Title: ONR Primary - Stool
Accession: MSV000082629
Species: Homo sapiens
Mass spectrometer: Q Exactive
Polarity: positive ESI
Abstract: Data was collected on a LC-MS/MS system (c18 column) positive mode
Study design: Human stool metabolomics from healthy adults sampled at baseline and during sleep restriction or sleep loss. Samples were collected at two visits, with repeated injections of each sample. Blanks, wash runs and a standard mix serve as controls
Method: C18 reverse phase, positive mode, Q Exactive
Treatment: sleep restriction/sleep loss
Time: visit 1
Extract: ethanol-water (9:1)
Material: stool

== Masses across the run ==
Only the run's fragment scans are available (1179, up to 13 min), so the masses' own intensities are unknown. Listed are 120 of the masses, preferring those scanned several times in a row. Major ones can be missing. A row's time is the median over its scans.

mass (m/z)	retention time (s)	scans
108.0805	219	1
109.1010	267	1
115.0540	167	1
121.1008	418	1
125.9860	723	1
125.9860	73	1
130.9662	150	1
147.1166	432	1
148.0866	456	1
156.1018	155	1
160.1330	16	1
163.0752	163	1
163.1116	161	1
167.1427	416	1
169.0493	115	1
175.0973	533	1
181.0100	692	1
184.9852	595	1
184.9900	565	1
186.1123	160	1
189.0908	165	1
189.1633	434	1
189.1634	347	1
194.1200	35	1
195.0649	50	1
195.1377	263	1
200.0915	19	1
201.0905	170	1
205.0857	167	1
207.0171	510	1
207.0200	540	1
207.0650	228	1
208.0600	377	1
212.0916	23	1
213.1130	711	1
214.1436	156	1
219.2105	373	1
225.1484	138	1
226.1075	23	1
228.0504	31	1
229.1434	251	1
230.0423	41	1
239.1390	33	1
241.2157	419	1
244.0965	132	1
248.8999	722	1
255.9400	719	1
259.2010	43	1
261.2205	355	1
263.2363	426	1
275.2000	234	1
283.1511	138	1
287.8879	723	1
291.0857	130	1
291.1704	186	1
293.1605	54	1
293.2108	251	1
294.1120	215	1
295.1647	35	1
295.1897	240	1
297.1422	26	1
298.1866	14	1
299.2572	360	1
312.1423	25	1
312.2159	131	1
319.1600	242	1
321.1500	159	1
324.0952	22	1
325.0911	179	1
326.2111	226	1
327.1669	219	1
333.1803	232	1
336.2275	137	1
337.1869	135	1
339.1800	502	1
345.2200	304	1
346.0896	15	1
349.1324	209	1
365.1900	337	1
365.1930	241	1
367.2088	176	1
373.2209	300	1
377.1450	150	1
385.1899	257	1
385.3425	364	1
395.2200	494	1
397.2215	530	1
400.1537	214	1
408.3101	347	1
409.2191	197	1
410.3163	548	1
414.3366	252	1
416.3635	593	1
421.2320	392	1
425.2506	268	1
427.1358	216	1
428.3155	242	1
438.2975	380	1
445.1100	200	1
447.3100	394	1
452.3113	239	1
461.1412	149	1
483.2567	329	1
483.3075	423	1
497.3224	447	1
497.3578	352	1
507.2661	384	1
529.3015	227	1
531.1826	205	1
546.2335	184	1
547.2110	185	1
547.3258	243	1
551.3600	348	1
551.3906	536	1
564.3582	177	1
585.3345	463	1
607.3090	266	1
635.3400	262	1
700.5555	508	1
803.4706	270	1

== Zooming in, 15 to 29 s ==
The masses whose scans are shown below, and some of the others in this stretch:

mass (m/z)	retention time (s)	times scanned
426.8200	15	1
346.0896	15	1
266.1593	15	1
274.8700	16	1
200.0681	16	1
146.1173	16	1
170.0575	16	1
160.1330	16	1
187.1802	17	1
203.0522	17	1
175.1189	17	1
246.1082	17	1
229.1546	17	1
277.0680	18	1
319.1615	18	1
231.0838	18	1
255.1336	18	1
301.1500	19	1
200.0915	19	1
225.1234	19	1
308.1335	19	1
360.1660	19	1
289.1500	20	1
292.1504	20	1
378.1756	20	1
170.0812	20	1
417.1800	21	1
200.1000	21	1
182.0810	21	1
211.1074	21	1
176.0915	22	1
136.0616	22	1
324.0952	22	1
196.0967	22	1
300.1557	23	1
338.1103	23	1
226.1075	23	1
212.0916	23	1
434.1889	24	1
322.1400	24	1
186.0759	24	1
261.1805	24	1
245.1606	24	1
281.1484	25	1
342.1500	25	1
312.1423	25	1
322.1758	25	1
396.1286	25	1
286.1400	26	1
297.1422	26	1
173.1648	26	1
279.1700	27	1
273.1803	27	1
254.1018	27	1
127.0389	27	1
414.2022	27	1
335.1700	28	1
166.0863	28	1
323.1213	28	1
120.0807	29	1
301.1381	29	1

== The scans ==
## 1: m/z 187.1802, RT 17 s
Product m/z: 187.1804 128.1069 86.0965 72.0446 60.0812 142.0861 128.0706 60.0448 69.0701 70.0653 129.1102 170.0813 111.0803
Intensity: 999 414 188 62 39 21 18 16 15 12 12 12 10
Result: Ion formula C10H23N2O+; adduct and structure open.
Possible structures for C10H23N2O [M]+ (probability):
  5-acetamidopentyl(trimethyl)azanium, CC(=O)NCCCCC[N+](C)(C)C, p=0.45
  other, p=0.55
Peaks:
  60.0812 C3H10N+ (C7H13NO lost)
  72.0446 C3H6NO+ (C7H17N lost)
  86.0965 C5H12N+ (C5H11NO lost)
  128.1069 C7H14NO+ (C3H9N lost)
  187.1804 precursor

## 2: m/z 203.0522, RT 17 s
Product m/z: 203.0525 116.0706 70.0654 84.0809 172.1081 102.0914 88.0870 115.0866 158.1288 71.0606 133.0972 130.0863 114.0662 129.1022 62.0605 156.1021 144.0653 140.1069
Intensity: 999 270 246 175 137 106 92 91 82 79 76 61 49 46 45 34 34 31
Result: Small ions: 71.0606 C3H7N2+. Formula: undetermined. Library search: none.

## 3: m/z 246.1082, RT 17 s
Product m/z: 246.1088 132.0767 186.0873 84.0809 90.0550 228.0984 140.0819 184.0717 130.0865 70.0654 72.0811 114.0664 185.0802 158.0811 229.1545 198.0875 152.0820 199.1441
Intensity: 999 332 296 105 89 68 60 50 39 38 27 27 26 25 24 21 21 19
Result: Ion formula C9H16N3O5+; adduct and structure open.
Peaks:
  70.0654 C4H8N+ (C5H8N2O5 lost)
  72.0811 C4H10N+ (C5H6N2O5 lost)
  84.0809 C5H10N+ (C4H6N2O5 lost)
  90.0550 C3H8NO2+ (C6H8N2O3 lost)
  114.0664 C4H8N3O+ (C5H8O4 lost)
  130.0865 C6H12NO2+ (C3H4N2O3 lost)
  132.0767 C4H10N3O2+ (C5H6O3 lost)
  140.0819 C6H10N3O+ (C3H6O4 lost)
  152.0820 C7H10N3O+ (C2H6O4 lost)
  158.0811 C7H12NO3+ (C2H4N2O2 lost)
  184.0717 C7H10N3O3+ (C2H6O2 lost)
  186.0873 C7H12N3O3+ (C2H4O2 lost)
  198.0875 C8H12N3O3+ (CH4O2 lost)
  228.0984 C9H14N3O4+ (H2O lost)
  246.1088 precursor

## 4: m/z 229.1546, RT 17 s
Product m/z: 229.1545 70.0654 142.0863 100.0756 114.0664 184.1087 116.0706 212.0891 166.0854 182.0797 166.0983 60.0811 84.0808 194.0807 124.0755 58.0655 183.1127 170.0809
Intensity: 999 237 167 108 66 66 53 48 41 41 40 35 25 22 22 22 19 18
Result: Best ion formula, uncertain: C11H21N2O3+. This scan alone may not settle the call.
Peaks:
  58.0655 C3H8N+ (C8H13NO3 lost)
  60.0811 C3H10N+ (C8H11NO3 lost)
  70.0654 C4H8N+ (C7H13NO3 lost)
  84.0808 C5H10N+ (C6H11NO3 lost)
  100.0756 C5H10NO+ (C6H11NO2 lost)
  116.0706 C5H10NO2+ (C6H11NO lost)
  124.0755 C7H10NO+ (C4H11NO2 lost)
  142.0863 C7H12NO2+ (C4H9NO lost)
  166.0854 C9H12NO2+
  166.0983 C10H14O2+•
  170.0809 C8H12NO3+ (C3H9N lost)
  183.1127 C9H15N2O2+ (C2H6O lost)
  229.1545 precursor

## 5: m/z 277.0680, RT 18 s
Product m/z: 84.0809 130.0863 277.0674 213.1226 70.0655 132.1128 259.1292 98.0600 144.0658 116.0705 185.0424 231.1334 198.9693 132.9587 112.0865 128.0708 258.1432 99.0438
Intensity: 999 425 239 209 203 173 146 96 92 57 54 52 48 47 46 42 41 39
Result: Small ions: 144.0658 C6H10NO3+, 130.0863 C6H12NO2+, 116.0705 C5H10NO2+, 98.0600 C5H8NO+, 84.0809 C5H10N+, 70.0655 C4H8N+. Formula: undetermined. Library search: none.

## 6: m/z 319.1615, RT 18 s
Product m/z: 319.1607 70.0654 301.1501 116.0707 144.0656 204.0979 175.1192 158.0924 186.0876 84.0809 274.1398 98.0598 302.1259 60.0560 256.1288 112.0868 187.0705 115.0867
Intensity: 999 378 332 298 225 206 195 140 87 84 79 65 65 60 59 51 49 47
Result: Likely formula C12H22N4O6 ([M+H]+, ion C12H23N4O6+). Likely class: Carboxylic acids and derivatives.
Possible structures for C12H22N4O6 [M+H]+ (probability):
  Imidazolone A, NC(CCCN=C1NC(=O)C(CC(O)C(O)CO)N1)C(=O)O, p=0.32
  NC1=NC(CC(O)C(O)CO)C(=O)N1CCCC(N)C(=O)O, p=0.09
  N=C1NC(=O)C(CC(O)C(O)CO)N1CCCC(N)C(=O)O, p=0.07
  CC1(O)NC(=NCCCC(N)C(=O)O)NC(C)(C(=O)O)C1O, p=0.04
  other, p=0.48
Peaks:
  70.0654 C4H8N+
  84.0809 C5H10N+
  98.0598 C5H8NO+
  112.0868 C5H10N3+
  115.0867 C5H11N2O+
  116.0707 C5H10NO2+
  144.0656 C6H10NO3+ (C6H13N3O3 lost)
  158.0924 C6H12N3O2+ (C6H11NO4 lost)
  175.1192 C6H15N4O2+ (C6H8O4 lost)
  186.0876 C7H12N3O3+ (C5H11NO3 lost)
  187.0705 C7H11N2O4+ (C5H12N2O2 lost)
  204.0979 C7H14N3O4+ (C5H9NO2 lost)
  256.1288 C11H18N3O4+ (CH5NO2 lost)
  274.1398 C11H20N3O5+ (CH3NO lost)
  301.1501 C12H21N4O5+ (H2O lost)
  319.1607 precursor

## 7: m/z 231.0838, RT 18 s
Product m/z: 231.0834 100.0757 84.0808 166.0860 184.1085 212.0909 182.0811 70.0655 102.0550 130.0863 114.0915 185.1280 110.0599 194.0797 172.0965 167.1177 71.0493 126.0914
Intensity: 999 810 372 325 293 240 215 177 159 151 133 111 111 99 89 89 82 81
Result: Likely inorganic or metal-containing ion. This scan alone may not settle the call.

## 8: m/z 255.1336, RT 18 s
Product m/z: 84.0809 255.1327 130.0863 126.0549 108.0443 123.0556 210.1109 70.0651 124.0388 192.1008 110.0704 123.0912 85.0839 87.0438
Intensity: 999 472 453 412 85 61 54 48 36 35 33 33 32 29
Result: Likely formula C12H18N2O4 ([M+H]+, ion C12H19N2O4+). Likely class: Carboxylic acids and derivatives.
Possible structures (probability):
  NC(CCCC[n+]1cc(O)cc(CO)c1)C(=O)O as [M]+, p=0.12
  Pyridosine, Cc1cc(=O)c(O)cn1CCCCC(N)C(=O)O as [M+H]+, p=0.10
  Cc1c(O)c(=O)ccn1CCCCC(N)C(=O)O as [M+H]+, p=0.04
  other, p=0.74
Peaks:
  70.0651 C4H8N+ (C8H11NO4 lost)
  84.0809 C5H10N+ (C7H9NO4 lost)
  108.0443 C6H6NO+ (C6H13NO3 lost)
  123.0556 C6H7N2O+ (C6H12O3 lost)
  126.0549 C6H8NO2+ (C6H11NO2 lost)
  130.0863 C6H12NO2+ (C6H7NO2 lost)
  255.1327 precursor

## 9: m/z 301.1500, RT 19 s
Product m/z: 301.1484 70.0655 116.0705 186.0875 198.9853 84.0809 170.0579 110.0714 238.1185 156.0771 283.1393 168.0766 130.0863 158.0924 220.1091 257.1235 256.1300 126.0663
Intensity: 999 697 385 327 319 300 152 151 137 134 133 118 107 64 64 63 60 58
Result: Elutes with scan 6, and the two masses fit one molecule, C12H22N4O6, as [M+H]+ there and [M+H-H2O]+ here. Going by this scan only: Losses from the precursor: H2O to 283.1393. Tentative formulas, best first: C12H21N4O5+, score 0.76. The first would be C12H20N4O5 as [M+H]+. If C12H21N4O5+: assigned ions: 283.1393 C12H19N4O4+, 257.1235 C10H17N4O4+, 256.1300 C11H18N3O4+, 238.1185 C11H16N3O3+, 186.0875 C7H12N3O3+, 168.0766 C7H10N3O2+, 158.0924 C6H12N3O2+, 156.0771 C6H10N3O2+, 130.0863 C6H12NO2+, 126.0663 C5H8N3O+, 116.0705 C5H10NO2+, 110.0714 C5H8N3+, 84.0809 C5H10N+, 70.0655 C4H8N+. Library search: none.

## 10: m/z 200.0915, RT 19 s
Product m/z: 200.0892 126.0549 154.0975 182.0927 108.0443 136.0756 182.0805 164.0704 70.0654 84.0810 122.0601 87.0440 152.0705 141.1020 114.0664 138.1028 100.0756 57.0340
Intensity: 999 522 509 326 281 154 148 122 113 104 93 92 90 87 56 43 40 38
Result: Losses from the precursor: H2O to 182.0805, 2 H2O to 164.0704, CH2O2 + H2O to 136.0756. Small ions: 154.0975 C7H12N3O+, 152.0705 C8H10NO2+, 136.0756 C8H10NO+, 126.0549 C6H8NO2+, 122.0601 C7H8NO+, 108.0443 C6H6NO+, 100.0756 C5H10NO+, 87.0440 C4H7O2+, 84.0810 C5H10N+, 70.0654 C4H8N+, 57.0340 C3H5O+. Formula: undetermined. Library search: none.

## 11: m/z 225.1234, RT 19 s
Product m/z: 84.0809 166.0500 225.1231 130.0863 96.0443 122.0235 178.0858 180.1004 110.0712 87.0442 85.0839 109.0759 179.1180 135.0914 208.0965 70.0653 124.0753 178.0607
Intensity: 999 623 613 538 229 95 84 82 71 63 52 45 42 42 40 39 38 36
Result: Likely formula C11H16N2O3 ([M+H]+, ion C11H17N2O3+). Likely class: Carboxylic acids and derivatives.
Possible structures for C11H16N2O3 [M+H]+ (probability):
  2-azaniumyl-6-(3-oxidopyridin-1-ium-1-yl)hexanoate, NC(CCCC[n+]1cccc(O)c1)C(=O)[O-], p=0.28
  NC(CCCCN=Cc1ccco1)C(=O)O (in silico), p=0.13
  other, p=0.59
Peaks:
  84.0809 C5H10N+ (C6H7NO3 lost)
  87.0442 C4H7O2+ (C7H10N2O lost)
  96.0443 C5H6NO+ (C6H11NO2 lost)
  109.0759 C6H9N2+ (C5H8O3 lost)
  122.0235 C6H4NO2+ (C5H13NO lost)
  130.0863 C6H12NO2+ (C5H5NO lost)
  135.0914 C8H11N2+ (C3H6O3 lost)
  166.0500 C8H8NO3+ (C3H9N lost)
  178.0858 C10H12NO2+ (CH5NO lost)
  179.1180 C10H15N2O+ (CH2O2 lost)
  208.0965 C11H14NO3+ (NH3 lost)
  225.1231 precursor

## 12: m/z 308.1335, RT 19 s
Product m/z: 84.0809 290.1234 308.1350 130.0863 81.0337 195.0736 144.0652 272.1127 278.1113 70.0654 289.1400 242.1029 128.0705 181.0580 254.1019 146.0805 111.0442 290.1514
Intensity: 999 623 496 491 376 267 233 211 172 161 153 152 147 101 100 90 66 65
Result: Likely formula C12H21NO8 ([M+H]+, ion C12H22NO8+).
Peaks:
  70.0654 C4H8N+
  81.0337 C5H5O+
  84.0809 C5H10N+
  111.0442 C6H7O2+ (C6H15NO6 lost)
  128.0705 C6H10NO2+ (C6H12O6 lost)
  130.0863 C6H12NO2+ (C6H10O6 lost)
  144.0652 C6H10NO3+ (C6H12O5 lost)
  146.0805 C6H12NO3+ (C6H10O5 lost)
  242.1029 C11H16NO5+
  254.1019 C12H16NO5+ (3 H2O lost)
  272.1127 C12H18NO6+ (2 H2O lost)
  290.1234 C12H20NO7+ (H2O lost)
  308.1350 precursor

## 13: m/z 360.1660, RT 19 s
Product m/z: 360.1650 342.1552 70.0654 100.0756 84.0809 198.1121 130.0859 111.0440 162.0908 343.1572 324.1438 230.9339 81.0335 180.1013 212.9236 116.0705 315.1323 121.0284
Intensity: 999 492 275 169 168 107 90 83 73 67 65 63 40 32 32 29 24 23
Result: Losses from the precursor: H2O to 342.1552. Tentative formulas, best first: C16H26NO8+, score 0.71. If C16H26NO8+: fragments: 342.1552 C16H24NO7+, 324.1438 C16H22NO6+, 198.1121 C10H16NO3+, 180.1013 C10H14NO2+, 162.0908 C10H12NO+, 130.0859 C6H12NO2+, 121.0284 C7H5O2+, 116.0705 C5H10NO2+, 111.0440 C6H7O2+, 100.0756 C5H10NO+, 84.0809 C5H10N+, 81.0335 C5H5O+, 70.0654 C4H8N+. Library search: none.

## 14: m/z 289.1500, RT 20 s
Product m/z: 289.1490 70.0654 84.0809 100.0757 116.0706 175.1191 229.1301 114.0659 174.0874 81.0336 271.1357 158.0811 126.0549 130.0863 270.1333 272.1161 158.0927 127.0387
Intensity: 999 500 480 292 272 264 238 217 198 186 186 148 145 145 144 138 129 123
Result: Best ion formula, uncertain: C11H21N4O5+.
Possible structures for C11H20N4O5 [M+H]+ (probability):
  CNC(=O)N(O)C1N(C)C(=O)N(CC(=O)OC)C1(C)C, p=0.14
  other, p=0.86
Peaks:
  70.0654 C4H8N+
  81.0336 C5H5O+
  84.0809 C5H10N+
  100.0757 C5H10NO+ (C6H11N3O4 lost)
  114.0659 C4H8N3O+ (C7H13NO4 lost)
  116.0706 C5H10NO2+ (C6H11N3O3 lost)
  126.0549 C6H8NO2+ (C5H13N3O3 lost)
  127.0387 C6H7O3+ (C5H14N4O2 lost)
  130.0863 C6H12NO2+ (C5H9N3O3 lost)
  158.0811 C7H12NO3+ (C4H9N3O2 lost)
  158.0927 C6H12N3O2+ (C5H9NO3 lost)
  174.0874 C6H12N3O3+ (C5H9NO2 lost)
  175.1191 C6H15N4O2+ (C5H6O3 lost)
  229.1301 C9H17N4O3+ (C2H4O2 lost)
  289.1490 precursor

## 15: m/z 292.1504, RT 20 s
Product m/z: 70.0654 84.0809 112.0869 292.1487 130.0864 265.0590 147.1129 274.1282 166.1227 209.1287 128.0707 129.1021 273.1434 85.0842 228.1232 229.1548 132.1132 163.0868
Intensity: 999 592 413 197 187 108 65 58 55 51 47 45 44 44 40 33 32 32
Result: Losses from the precursor: C6H12O6 to 112.0869. Small ions: 166.1227 C10H16NO+, 147.1129 C6H15N2O2+, 130.0864 C6H12NO2+, 112.0869 C5H10N3+, 84.0809 C5H10N+, 70.0654 C4H8N+. Formula: undetermined. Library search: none.

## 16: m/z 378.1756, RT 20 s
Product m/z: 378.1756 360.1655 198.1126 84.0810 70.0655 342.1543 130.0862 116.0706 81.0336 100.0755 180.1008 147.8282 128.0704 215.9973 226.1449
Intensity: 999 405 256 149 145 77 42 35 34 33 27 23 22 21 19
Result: Formula only (level 4): C16H27NO9, [M+H]+.
Peaks:
  70.0655 C4H8N+
  81.0336 C5H5O+
  84.0810 C5H10N+
  100.0755 C5H10NO+
  116.0706 C5H10NO2+
  128.0704 C6H10NO2+
  130.0862 C6H12NO2+
  198.1126 C10H16NO3+ (C6H12O6 lost)
  342.1543 C16H24NO7+ (2 H2O lost)
  360.1655 C16H26NO8+ (H2O lost)
  378.1756 precursor

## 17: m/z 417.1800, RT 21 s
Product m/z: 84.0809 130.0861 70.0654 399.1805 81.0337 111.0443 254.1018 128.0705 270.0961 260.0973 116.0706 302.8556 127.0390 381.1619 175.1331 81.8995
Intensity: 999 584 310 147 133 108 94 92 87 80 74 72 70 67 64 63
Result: Small ions: 130.0861 C6H12NO2+, 128.0705 C6H10NO2+, 127.0390 C6H7O3+, 116.0706 C5H10NO2+, 111.0443 C6H7O2+, 84.0809 C5H10N+, 81.0337 C5H5O+, 70.0654 C4H8N+. Tentative formulas, best first: C17H29N4O6S+, score 0.12. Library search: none.

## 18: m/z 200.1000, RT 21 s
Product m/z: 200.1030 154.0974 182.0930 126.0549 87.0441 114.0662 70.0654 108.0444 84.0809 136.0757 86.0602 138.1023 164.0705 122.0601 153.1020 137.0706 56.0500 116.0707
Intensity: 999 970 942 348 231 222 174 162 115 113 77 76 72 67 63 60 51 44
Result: Likely formula C8H13N3O3 ([M+H]+, ion C8H14N3O3+).
Peaks:
  56.0500 C3H6N+ (C5H8N2O3 lost)
  70.0654 C4H8N+ (C4H6N2O3 lost)
  84.0809 C5H10N+ (C3H4N2O3 lost)
  86.0602 C4H8NO+ (C4H6N2O2 lost)
  87.0441 C4H7O2+ (C4H7N3O lost)
  108.0444 C6H6NO+ (C2H8N2O2 lost)
  114.0662 C4H8N3O+ (C4H6O2 lost)
  122.0601 C7H8NO+ (CH6N2O2 lost)
  126.0549 C6H8NO2+ (C2H6N2O lost)
  137.0706 C7H9N2O+ (CH5NO2 lost)
  138.1023 C7H12N3+ (CH2O3 lost)
  154.0974 C7H12N3O+ (CH2O2 lost)
  182.0930 C8H12N3O2+ (H2O lost)
  200.1030 precursor

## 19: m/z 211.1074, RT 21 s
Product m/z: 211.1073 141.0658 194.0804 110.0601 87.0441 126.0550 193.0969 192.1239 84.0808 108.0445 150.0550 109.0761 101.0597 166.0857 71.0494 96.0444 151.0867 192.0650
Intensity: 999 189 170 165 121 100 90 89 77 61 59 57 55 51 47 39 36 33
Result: Ion formula C10H15N2O3+; adduct and structure open.
Peaks:
  71.0494 C4H7O+ (C6H8N2O2 lost)
  84.0808 C5H10N+ (C5H5NO3 lost)
  87.0441 C4H7O2+ (C6H8N2O lost)
  96.0444 C5H6NO+ (C5H9NO2 lost)
  101.0597 C5H9O2+ (C5H6N2O lost)
  108.0445 C6H6NO+ (C4H9NO2 lost)
  109.0761 C6H9N2+ (C4H6O3 lost)
  110.0601 C6H8NO+ (C4H7NO2 lost)
  126.0550 C6H8NO2+ (C4H7NO lost)
  141.0658 C6H9N2O2+ (C4H6O lost)
  150.0550 C8H8NO2+ (C2H7NO lost)
  151.0867 C8H11N2O+ (C2H4O2 lost)
  166.0857 C9H12NO2+ (CH3NO lost)
  193.0969 C10H13N2O2+ (H2O lost)
  194.0804 C10H12NO3+ (NH3 lost)
  211.1073 precursor

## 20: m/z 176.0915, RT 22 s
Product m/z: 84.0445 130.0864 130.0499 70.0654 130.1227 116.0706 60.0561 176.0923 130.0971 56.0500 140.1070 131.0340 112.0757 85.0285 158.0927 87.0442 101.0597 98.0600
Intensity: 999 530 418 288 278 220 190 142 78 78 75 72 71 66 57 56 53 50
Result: Likely formula C7H13NO4 ([M+H]+, ion C7H14NO4+). Likely class: Carboxylic acids and derivatives.
Peaks:
  56.0500 C3H6N+ (C4H8O4 lost)
  70.0654 C4H8N+ (C3H6O4 lost)
  84.0445 C4H6NO+ (C3H8O3 lost)
  85.0285 C4H5O2+ (C3H9NO2 lost)
  87.0442 C4H7O2+ (C3H7NO2 lost)
  98.0600 C5H8NO+ (C2H6O3 lost)
  101.0597 C5H9O2+ (C2H5NO2 lost)
  112.0757 C6H10NO+ (CH2O2 + H2O lost)
  116.0706 C5H10NO2+ (C2H4O2 lost)
  130.0499 C5H8NO3+ (C2H6O lost)
  130.0864 C6H12NO2+ (CH2O2 lost)
  131.0340 C5H7O4+ (C2H7N lost)
  176.0923 precursor

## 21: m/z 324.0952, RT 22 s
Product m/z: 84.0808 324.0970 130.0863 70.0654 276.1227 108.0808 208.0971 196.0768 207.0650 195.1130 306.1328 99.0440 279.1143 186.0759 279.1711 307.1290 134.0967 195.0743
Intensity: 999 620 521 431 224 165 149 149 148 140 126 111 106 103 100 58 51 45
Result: Small ions: 134.0967 C9H12N+, 130.0863 C6H12NO2+, 108.0808 C7H10N+, 99.0440 C5H7O2+, 84.0808 C5H10N+, 70.0654 C4H8N+. Formula: undetermined. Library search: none.

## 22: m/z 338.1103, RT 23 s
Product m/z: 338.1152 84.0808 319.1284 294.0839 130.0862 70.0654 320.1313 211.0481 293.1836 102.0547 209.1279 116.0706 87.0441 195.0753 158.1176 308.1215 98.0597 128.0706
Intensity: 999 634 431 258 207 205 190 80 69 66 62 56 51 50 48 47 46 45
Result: Small ions: 158.1176 C8H16NO2+, 130.0862 C6H12NO2+, 128.0706 C6H10NO2+, 116.0706 C5H10NO2+, 102.0547 C4H8NO2+, 98.0597 C5H8NO+, 87.0441 C4H7O2+, 84.0808 C5H10N+, 70.0654 C4H8N+. Formula: undetermined. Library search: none.

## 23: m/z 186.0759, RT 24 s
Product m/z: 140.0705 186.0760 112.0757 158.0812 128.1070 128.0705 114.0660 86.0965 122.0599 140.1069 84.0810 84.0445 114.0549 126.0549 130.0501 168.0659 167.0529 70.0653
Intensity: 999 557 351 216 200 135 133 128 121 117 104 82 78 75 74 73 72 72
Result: Likely formula C8H11NO4 ([M+H]+, ion C8H12NO4+). This scan alone may not settle the call.
Peaks:
  70.0653 C4H8N+ (C4H4O4 lost)
  84.0445 C4H6NO+ (C4H6O3 lost)
  84.0810 C5H10N+ (C3H2O4 lost)
  86.0965 C5H12N+ (C3O4 lost)
  112.0757 C6H10NO+ (C2H2O3 lost)
  114.0549 C5H8NO2+ (C3H4O2 lost)
  122.0599 C7H8NO+ (CH2O2 + H2O lost)
  126.0549 C6H8NO2+ (C2H4O2 lost)
  128.0705 C6H10NO2+ (C2H2O2 lost)
  130.0501 C5H8NO3+ (C3H4O lost)
  140.0705 C7H10NO2+ (CH2O2 lost)
  158.0812 C7H12NO3+ (CO lost)
  168.0659 C8H10NO3+ (H2O lost)
  186.0760 precursor

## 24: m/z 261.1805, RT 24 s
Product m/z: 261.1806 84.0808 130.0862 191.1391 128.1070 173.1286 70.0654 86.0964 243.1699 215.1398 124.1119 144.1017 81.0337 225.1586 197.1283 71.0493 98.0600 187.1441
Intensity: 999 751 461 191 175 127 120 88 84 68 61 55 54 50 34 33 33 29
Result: Likely formula C12H24N2O4 ([M+H]+, ion C12H25N2O4+).
Peaks:
  70.0654 C4H8N+ (C8H17NO4 lost)
  71.0493 C4H7O+ (C8H18N2O3 lost)
  81.0337 C5H5O+
  84.0808 C5H10N+ (C7H15NO4 lost)
  86.0964 C5H12N+ (C7H13NO4 lost)
  98.0600 C5H8NO+ (C7H17NO3 lost)
  124.1119 C8H14N+ (C4H11NO4 lost)
  128.1070 C7H14NO+ (C5H11NO3 lost)
  130.0862 C6H12NO2+ (C6H13NO2 lost)
  144.1017 C7H14NO2+ (C5H11NO2 lost)
  173.1286 C8H17N2O2+ (C4H8O2 lost)
  191.1391 C8H19N2O3+ (C4H6O lost)
  197.1283 C10H17N2O2+
  215.1398 C10H19N2O3+ (C2H6O lost)
  225.1586 C12H21N2O2+ (2 H2O lost)
  243.1699 C12H23N2O3+ (H2O lost)
  261.1806 precursor

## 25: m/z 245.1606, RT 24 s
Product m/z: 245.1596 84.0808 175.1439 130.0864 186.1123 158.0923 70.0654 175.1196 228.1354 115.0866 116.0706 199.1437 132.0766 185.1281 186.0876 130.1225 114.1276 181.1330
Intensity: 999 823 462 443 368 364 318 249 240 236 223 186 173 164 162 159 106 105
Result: Likely formula C10H20N4O3 ([M+H]+, ion C10H21N4O3+). Likely class: Carboxylic acids and derivatives.
Peaks:
  70.0654 C4H8N+ (C6H13N3O3 lost)
  84.0808 C5H10N+ (C5H11N3O3 lost)
  114.1276 C7H16N+ (C3H5N3O3 lost)
  115.0866 C5H11N2O+ (C5H10N2O2 lost)
  116.0706 C5H10NO2+ (C5H11N3O lost)
  130.0864 C6H12NO2+ (C4H9N3O lost)
  130.1225 C7H16NO+ (C3H5N3O2 lost)
  132.0766 C4H10N3O2+ (C6H11NO lost)
  158.0923 C6H12N3O2+ (C4H9NO lost)
  175.1196 C6H15N4O2+ (C4H6O lost)
  175.1439 C8H19N2O2+ (C2H2N2O lost)
  185.1281 C9H17N2O2+ (CH4N2O lost)
  186.0876 C7H12N3O3+ (C3H9N lost)
  186.1123 C9H16NO3+ (CH5N3 lost)
  245.1596 precursor

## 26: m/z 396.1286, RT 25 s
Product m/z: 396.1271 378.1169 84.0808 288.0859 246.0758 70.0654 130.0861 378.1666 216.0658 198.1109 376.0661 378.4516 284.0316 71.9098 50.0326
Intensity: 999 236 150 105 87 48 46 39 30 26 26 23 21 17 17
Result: Formula only (level 4): C18H21NO9, [M+H]+.
Peaks:
  70.0654 C4H8N+
  84.0808 C5H10N+
  130.0861 C6H12NO2+
  216.0658 C12H10NO3+ (C6H12O6 lost)
  246.0758 C13H12NO4+ (C5H10O5 lost)
  288.0859 C15H14NO5+ (C3H8O4 lost)
  378.1169 C18H20NO8+ (H2O lost)
  396.1271 precursor

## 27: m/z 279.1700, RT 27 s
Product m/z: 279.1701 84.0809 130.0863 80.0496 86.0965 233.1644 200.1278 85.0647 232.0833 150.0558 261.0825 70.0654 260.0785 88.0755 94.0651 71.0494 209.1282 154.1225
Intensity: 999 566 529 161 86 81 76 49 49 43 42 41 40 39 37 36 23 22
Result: Likely formula C15H23N2O3 ([M]+, ion C15H23N2O3+).
Possible structures for C15H23N2O3 [M]+ (probability):
  CCCC(=O)NC(CCCC[n+]1ccccc1)C(=O)O (in silico), p=0.21
  other, p=0.79
Peaks:
  70.0654 C4H8N+
  71.0494 C4H7O+
  80.0496 C5H6N+ (C10H17NO3 lost)
  84.0809 C5H10N+ (C10H13NO3 lost)
  85.0647 C5H9O+ (C10H14N2O2 lost)
  86.0965 C5H12N+ (C10H11NO3 lost)
  88.0755 C4H10NO+ (C11H13NO2 lost)
  94.0651 C6H8N+ (C9H15NO3 lost)
  130.0863 C6H12NO2+ (C9H11NO lost)
  150.0558 C8H8NO2+ (C7H15NO lost)
  200.1278 C10H18NO3+ (C5H5N lost)
  209.1282 C11H17N2O2+ (C4H6O lost)
  233.1644 C14H21N2O+ (CH2O2 lost)
  279.1701 precursor

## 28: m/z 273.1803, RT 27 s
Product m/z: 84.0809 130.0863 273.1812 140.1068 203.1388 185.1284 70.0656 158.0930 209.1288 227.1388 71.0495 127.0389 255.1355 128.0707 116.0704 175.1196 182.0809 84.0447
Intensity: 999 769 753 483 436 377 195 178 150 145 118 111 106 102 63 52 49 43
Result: Likely formula C13H24N2O4 ([M+H]+, ion C13H25N2O4+). Likely class: Carboxylic acids and derivatives.
Possible structures for C13H24N2O4 [M+H]+ (probability):
  CCCC(=O)NC(CCCCNC(=O)CC)C(=O)O (in silico), p=0.10
  CCCC(=O)NCCCCC(NC(=O)CC)C(=O)O (in silico), p=0.05
  other, p=0.85
Peaks:
  70.0656 C4H8N+
  71.0495 C4H7O+
  84.0447 C4H6NO+ (C9H19NO3 lost)
  84.0809 C5H10N+ (C8H15NO4 lost)
  116.0704 C5H10NO2+ (C8H15NO2 lost)
  127.0389 C6H7O3+ (C7H18N2O lost)
  128.0707 C6H10NO2+ (C7H15NO2 lost)
  130.0863 C6H12NO2+ (C7H13NO2 lost)
  140.1068 C8H14NO+ (C5H11NO3 lost)
  185.1284 C9H17N2O2+ (C4H8O2 lost)
  203.1388 C9H19N2O3+ (C4H6O lost)
  209.1288 C11H17N2O2+
  227.1388 C11H19N2O3+ (C2H6O lost)
  273.1812 precursor

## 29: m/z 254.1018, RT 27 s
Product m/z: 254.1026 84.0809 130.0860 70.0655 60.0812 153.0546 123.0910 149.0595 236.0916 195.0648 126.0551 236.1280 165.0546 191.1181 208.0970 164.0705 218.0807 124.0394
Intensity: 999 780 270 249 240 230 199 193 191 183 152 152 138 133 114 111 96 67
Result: Ion formula C12H16NO5+; adduct and structure open.
Peaks:
  60.0812 C3H10N+ (C9H6O5 lost)
  70.0655 C4H8N+ (C8H8O5 lost)
  84.0809 C5H10N+ (C7H6O5 lost)
  124.0394 C6H6NO2+ (C6H10O3 lost)
  126.0551 C6H8NO2+ (C6H8O3 lost)
  130.0860 C6H12NO2+ (C6H4O3 lost)
  149.0595 C9H9O2+ (C3H7NO3 lost)
  153.0546 C8H9O3+ (C4H7NO2 lost)
  164.0705 C9H10NO2+ (C3H6O3 lost)
  165.0546 C9H9O3+ (C3H7NO2 lost)
  195.0648 C10H11O4+ (C2H5NO lost)
  208.0970 C11H14NO3+ (CH2O2 lost)
  218.0807 C12H12NO3+ (2 H2O lost)
  236.0916 C12H14NO4+ (H2O lost)
  254.1026 precursor

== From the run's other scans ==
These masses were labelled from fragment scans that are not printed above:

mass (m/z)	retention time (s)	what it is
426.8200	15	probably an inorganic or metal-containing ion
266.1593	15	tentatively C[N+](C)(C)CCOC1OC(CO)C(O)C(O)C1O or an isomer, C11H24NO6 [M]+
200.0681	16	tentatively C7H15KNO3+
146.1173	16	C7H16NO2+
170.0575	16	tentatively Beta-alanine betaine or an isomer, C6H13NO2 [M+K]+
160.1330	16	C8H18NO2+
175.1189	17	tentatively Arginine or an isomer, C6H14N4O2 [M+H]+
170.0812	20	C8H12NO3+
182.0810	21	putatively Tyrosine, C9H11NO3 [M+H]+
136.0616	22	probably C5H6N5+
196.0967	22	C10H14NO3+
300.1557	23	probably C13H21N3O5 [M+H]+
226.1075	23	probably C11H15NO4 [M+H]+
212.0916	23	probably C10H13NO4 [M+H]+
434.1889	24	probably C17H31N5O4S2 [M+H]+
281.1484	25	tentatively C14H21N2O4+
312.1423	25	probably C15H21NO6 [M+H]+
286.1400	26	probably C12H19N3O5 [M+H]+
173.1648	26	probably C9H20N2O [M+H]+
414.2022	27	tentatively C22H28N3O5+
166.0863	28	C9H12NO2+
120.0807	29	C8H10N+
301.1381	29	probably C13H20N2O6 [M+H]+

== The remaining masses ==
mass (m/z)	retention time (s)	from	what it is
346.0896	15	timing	probably [M+K]+ of the molecule that gives 308.1335 (C12H21NO8)
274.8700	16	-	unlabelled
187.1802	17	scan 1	C10H23N2O+
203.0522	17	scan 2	unlabelled
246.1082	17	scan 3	C9H16N3O5+
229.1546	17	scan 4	tentatively C11H21N2O3+
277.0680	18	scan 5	unlabelled
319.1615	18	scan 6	probably C12H22N4O6 [M+H]+
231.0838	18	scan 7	probably an inorganic or metal-containing ion
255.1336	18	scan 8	probably C12H18N2O4 [M+H]+
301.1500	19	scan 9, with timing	probably [M+H-H2O]+ of the molecule that gives 319.1615 (C12H22N4O6)
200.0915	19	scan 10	unlabelled
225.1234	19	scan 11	probably C11H16N2O3 [M+H]+
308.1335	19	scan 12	probably C12H21NO8 [M+H]+
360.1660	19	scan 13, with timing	probably [M+H-H2O]+ of the molecule that gives 378.1756 (C16H27NO9)
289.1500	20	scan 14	tentatively C11H21N4O5+
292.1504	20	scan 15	unlabelled
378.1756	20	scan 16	probably C16H27NO9 [M+H]+
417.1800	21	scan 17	unlabelled
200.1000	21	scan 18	probably C8H13N3O3 [M+H]+
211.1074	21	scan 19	C10H15N2O3+
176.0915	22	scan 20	probably C7H13NO4 [M+H]+
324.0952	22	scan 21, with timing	probably [M+K]+ of the molecule that gives 286.1400 (C12H19N3O5)
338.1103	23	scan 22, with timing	probably [M+K]+ of the molecule that gives 300.1557 (C13H21N3O5)
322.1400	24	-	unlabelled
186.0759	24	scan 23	probably C8H11NO4 [M+H]+
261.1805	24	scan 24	probably C12H24N2O4 [M+H]+
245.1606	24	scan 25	probably C10H20N4O3 [M+H]+
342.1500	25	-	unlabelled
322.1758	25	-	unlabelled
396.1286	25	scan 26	probably C18H21NO9 [M+H]+
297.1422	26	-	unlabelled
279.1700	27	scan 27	probably C15H23N2O3 [M]+
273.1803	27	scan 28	probably C13H24N2O4 [M+H]+
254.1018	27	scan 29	C12H16NO5+
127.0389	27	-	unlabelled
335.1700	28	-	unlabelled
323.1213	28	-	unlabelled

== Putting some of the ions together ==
- At 18 s, 2 masses probably come from one molecule, C12H22N4O6: 319.1615 [M+H]+ and 301.1500 [M+H-H2O]+.
- At 19 s, 2 masses probably come from one molecule, C12H21NO8: 308.1335 [M+H]+ and 346.0896 [M+K]+.
- At 20 s, 2 masses probably come from one molecule, C16H27NO9: 378.1756 [M+H]+ and 360.1660 [M+H-H2O]+.
- At 23 s, 2 masses probably come from one molecule, C13H21N3O5: 300.1557 [M+H]+ and 338.1103 [M+K]+.
- At 26 s, 2 masses probably come from one molecule, C12H19N3O5: 286.1400 [M+H]+ and 324.0952 [M+K]+.